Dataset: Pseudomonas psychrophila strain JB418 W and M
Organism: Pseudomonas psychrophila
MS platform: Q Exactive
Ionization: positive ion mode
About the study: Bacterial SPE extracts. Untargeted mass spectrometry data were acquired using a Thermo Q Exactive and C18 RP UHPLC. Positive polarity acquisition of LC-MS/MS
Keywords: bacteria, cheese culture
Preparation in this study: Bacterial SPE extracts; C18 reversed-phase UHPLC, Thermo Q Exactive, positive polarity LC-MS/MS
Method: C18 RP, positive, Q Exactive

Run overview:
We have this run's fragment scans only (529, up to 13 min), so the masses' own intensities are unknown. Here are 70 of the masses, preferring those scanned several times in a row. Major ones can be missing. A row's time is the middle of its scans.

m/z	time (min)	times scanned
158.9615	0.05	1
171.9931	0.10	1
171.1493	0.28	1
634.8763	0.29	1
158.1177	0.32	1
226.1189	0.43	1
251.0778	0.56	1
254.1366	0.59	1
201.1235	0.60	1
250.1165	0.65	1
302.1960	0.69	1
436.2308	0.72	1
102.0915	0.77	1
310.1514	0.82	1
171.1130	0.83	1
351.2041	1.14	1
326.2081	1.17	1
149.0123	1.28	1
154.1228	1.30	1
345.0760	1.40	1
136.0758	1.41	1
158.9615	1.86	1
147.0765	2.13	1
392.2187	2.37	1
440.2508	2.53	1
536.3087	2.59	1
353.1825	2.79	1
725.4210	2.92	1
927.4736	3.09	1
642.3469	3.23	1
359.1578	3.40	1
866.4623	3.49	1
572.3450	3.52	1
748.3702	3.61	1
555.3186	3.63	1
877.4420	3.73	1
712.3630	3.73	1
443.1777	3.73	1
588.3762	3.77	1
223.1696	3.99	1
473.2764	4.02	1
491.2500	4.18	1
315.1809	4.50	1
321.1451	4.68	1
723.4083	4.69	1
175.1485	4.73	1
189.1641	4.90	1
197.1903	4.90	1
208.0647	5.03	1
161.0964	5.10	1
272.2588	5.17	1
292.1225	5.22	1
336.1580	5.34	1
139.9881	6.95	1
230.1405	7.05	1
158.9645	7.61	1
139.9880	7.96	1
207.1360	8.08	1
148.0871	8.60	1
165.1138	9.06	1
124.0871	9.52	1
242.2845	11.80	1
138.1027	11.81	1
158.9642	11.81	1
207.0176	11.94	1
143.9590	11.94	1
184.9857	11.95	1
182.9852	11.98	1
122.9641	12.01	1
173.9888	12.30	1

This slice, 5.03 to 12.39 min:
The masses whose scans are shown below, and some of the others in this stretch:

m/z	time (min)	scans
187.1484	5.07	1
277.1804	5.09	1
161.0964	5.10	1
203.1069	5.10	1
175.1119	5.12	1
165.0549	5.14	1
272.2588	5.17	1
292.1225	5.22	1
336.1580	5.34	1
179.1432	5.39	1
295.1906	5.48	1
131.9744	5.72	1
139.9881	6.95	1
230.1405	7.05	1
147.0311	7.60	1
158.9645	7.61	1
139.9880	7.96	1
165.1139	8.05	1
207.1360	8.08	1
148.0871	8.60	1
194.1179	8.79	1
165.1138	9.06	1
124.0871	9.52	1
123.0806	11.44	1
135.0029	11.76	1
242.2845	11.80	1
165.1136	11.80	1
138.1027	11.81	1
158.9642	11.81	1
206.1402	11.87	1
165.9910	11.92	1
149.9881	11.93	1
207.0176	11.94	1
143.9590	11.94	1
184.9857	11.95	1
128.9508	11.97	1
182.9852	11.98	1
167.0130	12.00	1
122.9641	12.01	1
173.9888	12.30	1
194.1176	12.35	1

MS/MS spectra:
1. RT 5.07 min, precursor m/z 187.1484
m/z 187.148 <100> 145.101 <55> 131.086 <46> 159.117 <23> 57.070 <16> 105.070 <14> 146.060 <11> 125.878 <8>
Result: The ion is C14H19+.
Peak assignments: m/z 57.070 C4H9+; m/z 105.070 C8H9+ (C6H10 lost); m/z 131.086 C10H11+ (C4H8 lost); m/z 145.101 C11H13+ (C3H6 lost); m/z 159.117 C12H15+ (C2H4 lost); m/z 187.148 C14H19+ (precursor)

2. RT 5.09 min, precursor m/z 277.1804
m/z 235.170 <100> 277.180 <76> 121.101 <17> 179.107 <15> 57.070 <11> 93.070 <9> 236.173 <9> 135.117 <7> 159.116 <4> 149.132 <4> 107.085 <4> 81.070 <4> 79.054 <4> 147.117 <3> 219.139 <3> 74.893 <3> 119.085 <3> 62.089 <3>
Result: The ion is C17H25O3+.
Peak assignments: m/z 57.070 C4H9+; m/z 93.070 C7H9+; m/z 107.085 C8H11+; m/z 121.101 C9H13+; m/z 135.117 C10H15+; m/z 149.132 C11H17+; m/z 179.107 C11H15O2+ (C6H10O lost); m/z 235.170 C15H23O2+ (C2H2O lost); m/z 277.180 C17H25O3+ (precursor)

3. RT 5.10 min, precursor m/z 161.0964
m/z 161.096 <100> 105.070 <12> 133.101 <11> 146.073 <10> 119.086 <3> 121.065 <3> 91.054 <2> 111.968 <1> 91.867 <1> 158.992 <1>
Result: The ion is C11H13O+.
Peak assignments: m/z 91.054 C7H7+ (C4H6O lost); m/z 105.070 C8H9+ (C3H4O lost); m/z 119.086 C9H11+ (C2H2O lost); m/z 121.065 C8H9O+ (C3H4 lost); m/z 133.101 C10H13+ (CO lost); m/z 146.073 C10H10O+•; m/z 161.096 C11H13O+ (precursor)

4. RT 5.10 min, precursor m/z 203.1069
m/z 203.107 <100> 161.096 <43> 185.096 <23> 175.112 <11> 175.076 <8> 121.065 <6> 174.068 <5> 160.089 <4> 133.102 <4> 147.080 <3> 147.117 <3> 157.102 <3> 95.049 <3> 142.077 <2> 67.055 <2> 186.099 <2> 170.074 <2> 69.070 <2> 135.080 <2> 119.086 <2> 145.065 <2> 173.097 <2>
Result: The ion is C13H15O2+.
Peak assignments: m/z 67.055 C5H7+; m/z 95.049 C6H7O+; m/z 121.065 C8H9O+ (C5H6O lost); m/z 133.102 C10H13+ (C3H2O2 lost); m/z 147.080 C10H11O+ (C3H4O lost); m/z 147.117 C11H15+ (C2O2 lost); m/z 157.102 C12H13+ (CH2O2 lost); m/z 161.096 C11H13O+ (C2H2O lost); m/z 174.068 C11H10O2+•; m/z 175.076 C11H11O2+ (C2H4 lost); m/z 175.112 C12H15O+ (CO lost); m/z 185.096 C13H13O+ (H2O lost); m/z 203.107 C13H15O2+ (precursor)

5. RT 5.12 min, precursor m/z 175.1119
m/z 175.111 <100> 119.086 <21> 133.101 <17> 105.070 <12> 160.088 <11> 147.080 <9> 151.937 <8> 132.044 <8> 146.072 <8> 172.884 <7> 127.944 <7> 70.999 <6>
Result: Likely formula C12H14O ([M+H]+, ion C12H15O+).
Ranked candidates for C12H14O [M+H]+: 0.14 6-methyltricyclo[5.4.0.01,6]undeca-8,10-dien-5-one, CC12C(=O)CCCC13C=CC=CC32; 0.06 9-methyl-3-oxatricyclo[5.4.1.04,12]dodeca-4,6,8-triene, CC1=CC2=CC=C3OCC(CC1)C23; 0.06 6-ethyl-3,4-dihydro-1H-naphthalen-2-one, CCc1ccc2c(c1)CCC(=O)C2; 0.74 not listed
Peak assignments: m/z 105.070 C8H9+ (C4H6O lost); m/z 119.086 C9H11+ (C3H4O lost); m/z 133.101 C10H13+ (C2H2O lost); m/z 146.072 C10H10O+•; m/z 147.080 C10H11O+ (C2H4 lost); m/z 160.088 C11H12O+•; m/z 175.111 C12H15O+ (precursor)

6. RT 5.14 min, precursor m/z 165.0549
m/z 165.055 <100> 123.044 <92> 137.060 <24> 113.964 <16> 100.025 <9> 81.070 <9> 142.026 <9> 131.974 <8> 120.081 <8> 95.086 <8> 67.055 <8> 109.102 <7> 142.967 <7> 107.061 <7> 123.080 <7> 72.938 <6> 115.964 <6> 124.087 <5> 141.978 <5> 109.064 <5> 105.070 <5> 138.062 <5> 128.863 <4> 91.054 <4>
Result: The ion is C9H9O3+.
Peak assignments: m/z 67.055 C5H7+ (C4H2O3 lost); m/z 81.070 C6H9+ (C3O3 lost); m/z 91.054 C7H7+ (C2H2O3 lost); m/z 109.064 C7H9O+ (C2O2 lost); m/z 123.044 C7H7O2+ (C2H2O lost); m/z 137.060 C8H9O2+ (CO lost); m/z 165.055 C9H9O3+ (precursor)

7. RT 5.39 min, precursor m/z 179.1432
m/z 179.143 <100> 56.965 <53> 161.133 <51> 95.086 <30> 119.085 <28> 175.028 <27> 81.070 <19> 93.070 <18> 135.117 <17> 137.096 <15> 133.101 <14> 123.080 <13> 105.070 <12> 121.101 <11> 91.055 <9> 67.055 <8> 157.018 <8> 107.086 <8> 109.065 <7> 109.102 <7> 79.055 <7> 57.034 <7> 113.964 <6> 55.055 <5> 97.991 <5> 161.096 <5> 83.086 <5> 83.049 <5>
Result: The ion is C12H19O+.
Peak assignments: m/z 55.055 C4H7+; m/z 57.034 C3H5O+; m/z 67.055 C5H7+; m/z 79.055 C6H7+; m/z 81.070 C6H9+ (C6H10O lost); m/z 83.049 C5H7O+ (C7H12 lost); m/z 83.086 C6H11+ (C6H8O lost); m/z 91.055 C7H7+ (C5H12O lost); m/z 93.070 C7H9+ (C5H10O lost); m/z 95.086 C7H11+ (C5H8O lost); m/z 105.070 C8H9+ (C4H10O lost); m/z 107.086 C8H11+ (C4H8O lost); m/z 109.065 C7H9O+ (C5H10 lost); m/z 109.102 C8H13+ (C4H6O lost); m/z 119.085 C9H11+ (C3H8O lost); m/z 121.101 C9H13+ (C3H6O lost); m/z 123.080 C8H11O+ (C4H8 lost); m/z 133.101 C10H13+ (C2H6O lost); m/z 135.117 C10H15+ (C2H4O lost); m/z 137.096 C9H13O+ (C3H6 lost); m/z 161.133 C12H17+ (H2O lost); m/z 179.143 C12H19O+ (precursor)

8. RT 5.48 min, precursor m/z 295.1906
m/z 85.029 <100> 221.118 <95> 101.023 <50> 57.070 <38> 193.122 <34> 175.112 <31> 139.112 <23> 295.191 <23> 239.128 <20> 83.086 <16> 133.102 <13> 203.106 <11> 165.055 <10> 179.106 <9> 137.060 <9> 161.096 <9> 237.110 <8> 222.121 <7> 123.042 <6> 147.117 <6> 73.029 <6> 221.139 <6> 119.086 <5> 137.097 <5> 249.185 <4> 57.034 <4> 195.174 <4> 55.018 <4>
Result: Likely formula C17H26O4 ([M+H]+, ion C17H27O4+).
Peak assignments: m/z 57.034 C3H5O+; m/z 57.070 C4H9+; m/z 73.029 C3H5O2+; m/z 83.086 C6H11+; m/z 85.029 C4H5O2+; m/z 101.023 C4H5O3+; m/z 119.086 C9H11+; m/z 133.102 C10H13+; m/z 137.060 C8H9O2+; m/z 137.097 C9H13O+; m/z 139.112 C9H15O+; m/z 147.117 C11H15+; m/z 161.096 C11H13O+; m/z 165.055 C9H9O3+; m/z 175.112 C12H15O+; m/z 179.106 C11H15O2+; m/z 193.122 C12H17O2+; m/z 221.118 C13H17O3+ (C4H10O lost); m/z 239.128 C13H19O4+ (C4H8 lost); m/z 249.185 C16H25O2+ (CH2O2 lost); m/z 295.191 C17H27O4+ (precursor)

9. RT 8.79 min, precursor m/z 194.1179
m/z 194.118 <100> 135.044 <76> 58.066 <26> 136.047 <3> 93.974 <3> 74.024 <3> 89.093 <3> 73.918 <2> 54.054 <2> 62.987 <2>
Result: Likely formula C11H15NO2 ([M+H]+, ion C11H16NO2+).
Ranked candidates for C11H15NO2 [M+H]+: 0.14 1,3-Benzodioxolylbutanamine, CCC(N)Cc1ccc2c(c1)OCO2; 0.86 not listed
Peak assignments: m/z 58.066 C3H8N+; m/z 135.044 C8H7O2+ (C3H9N lost); m/z 194.118 C11H16NO2+ (precursor)

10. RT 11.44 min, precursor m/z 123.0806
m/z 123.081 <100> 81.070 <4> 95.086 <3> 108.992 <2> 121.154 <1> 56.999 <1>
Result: The ion is C8H11O+.
Ranked candidates for C8H10O [M+H]+: 0.06 5-methylhept-4-en-6-yn-2-one, C#CC(C)=CCC(C)=O; 0.03 4,4-dimethyl-5-methylidenecyclopent-2-en-1-one, C=C1C(=O)C=CC1(C)C; 0.03 3-cyclopent-3-en-1-ylidenepropanal, O=CCC=C1CC=CC1; 0.88 not listed
Peak assignments: m/z 81.070 C6H9+ (C2H2O lost); m/z 95.086 C7H11+ (CO lost); m/z 123.081 C8H11O+ (precursor)

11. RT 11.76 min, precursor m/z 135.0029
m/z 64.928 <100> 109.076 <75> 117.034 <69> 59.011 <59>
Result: Likely inorganic or metal-containing ion. A better scan would help confirm this.

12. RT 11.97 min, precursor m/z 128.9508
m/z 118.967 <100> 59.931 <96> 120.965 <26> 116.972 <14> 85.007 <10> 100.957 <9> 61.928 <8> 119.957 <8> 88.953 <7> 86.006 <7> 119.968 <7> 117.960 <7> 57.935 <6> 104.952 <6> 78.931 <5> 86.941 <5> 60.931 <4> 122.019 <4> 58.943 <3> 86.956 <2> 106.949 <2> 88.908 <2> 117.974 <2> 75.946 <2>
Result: Likely inorganic or metal-containing ion.

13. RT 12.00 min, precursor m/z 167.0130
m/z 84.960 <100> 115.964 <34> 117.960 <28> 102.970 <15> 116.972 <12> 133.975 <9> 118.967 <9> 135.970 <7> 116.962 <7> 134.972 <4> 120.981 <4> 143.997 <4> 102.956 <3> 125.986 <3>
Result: Likely inorganic or metal-containing ion.

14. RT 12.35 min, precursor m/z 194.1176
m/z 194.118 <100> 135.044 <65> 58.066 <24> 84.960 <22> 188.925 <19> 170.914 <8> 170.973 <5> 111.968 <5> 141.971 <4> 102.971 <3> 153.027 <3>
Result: The ion is C11H16NO2+.
Ranked candidates for C11H16NO2 [M]+: 0.31 (4-carboxyphenyl)methyl-trimethylazanium, C[N+](C)(C)Cc1ccc(C(=O)O)cc1; 0.05 (3-carboxyphenyl)methyl-trimethylazanium, C[N+](C)(C)Cc1cccc(C(=O)O)c1; 0.64 not listed
Peak assignments: m/z 58.066 C3H8N+; m/z 135.044 C8H7O2+ (C3H9N lost); m/z 194.118 C11H16NO2+ (precursor)

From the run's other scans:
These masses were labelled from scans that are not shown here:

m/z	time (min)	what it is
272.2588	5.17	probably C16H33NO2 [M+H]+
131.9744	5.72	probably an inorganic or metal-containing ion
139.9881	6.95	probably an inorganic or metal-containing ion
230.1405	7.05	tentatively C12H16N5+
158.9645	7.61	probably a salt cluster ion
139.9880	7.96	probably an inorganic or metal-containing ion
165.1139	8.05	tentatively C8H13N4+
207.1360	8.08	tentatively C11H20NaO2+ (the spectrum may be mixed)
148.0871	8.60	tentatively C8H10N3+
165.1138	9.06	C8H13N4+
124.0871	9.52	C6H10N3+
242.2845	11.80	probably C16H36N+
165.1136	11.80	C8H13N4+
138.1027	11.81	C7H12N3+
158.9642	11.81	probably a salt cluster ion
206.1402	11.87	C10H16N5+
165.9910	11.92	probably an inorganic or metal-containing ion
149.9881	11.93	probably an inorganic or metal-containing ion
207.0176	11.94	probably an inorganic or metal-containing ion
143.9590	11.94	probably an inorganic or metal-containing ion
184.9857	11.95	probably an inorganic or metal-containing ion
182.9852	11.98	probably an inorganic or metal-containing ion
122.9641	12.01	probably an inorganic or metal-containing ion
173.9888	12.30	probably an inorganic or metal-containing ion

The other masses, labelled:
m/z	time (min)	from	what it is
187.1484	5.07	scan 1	C14H19+
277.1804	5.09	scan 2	C17H25O3+
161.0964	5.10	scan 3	C11H13O+
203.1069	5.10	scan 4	C13H15O2+
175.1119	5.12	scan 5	probably C12H14O [M+H]+
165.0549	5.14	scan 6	C9H9O3+
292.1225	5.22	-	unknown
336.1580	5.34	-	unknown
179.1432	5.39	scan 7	C12H19O+
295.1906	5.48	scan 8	probably C17H26O4 [M+H]+
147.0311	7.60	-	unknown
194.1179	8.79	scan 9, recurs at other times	probably C11H15NO2 [M+H]+ (perhaps background, or a peak's tail)
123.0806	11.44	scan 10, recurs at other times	C8H11O+ (perhaps background, or a peak's tail)
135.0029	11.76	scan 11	probably an inorganic or metal-containing ion
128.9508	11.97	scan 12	probably an inorganic or metal-containing ion
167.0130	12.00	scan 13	probably an inorganic or metal-containing ion
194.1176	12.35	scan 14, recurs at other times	C11H16NO2+ (perhaps background, or a peak's tail)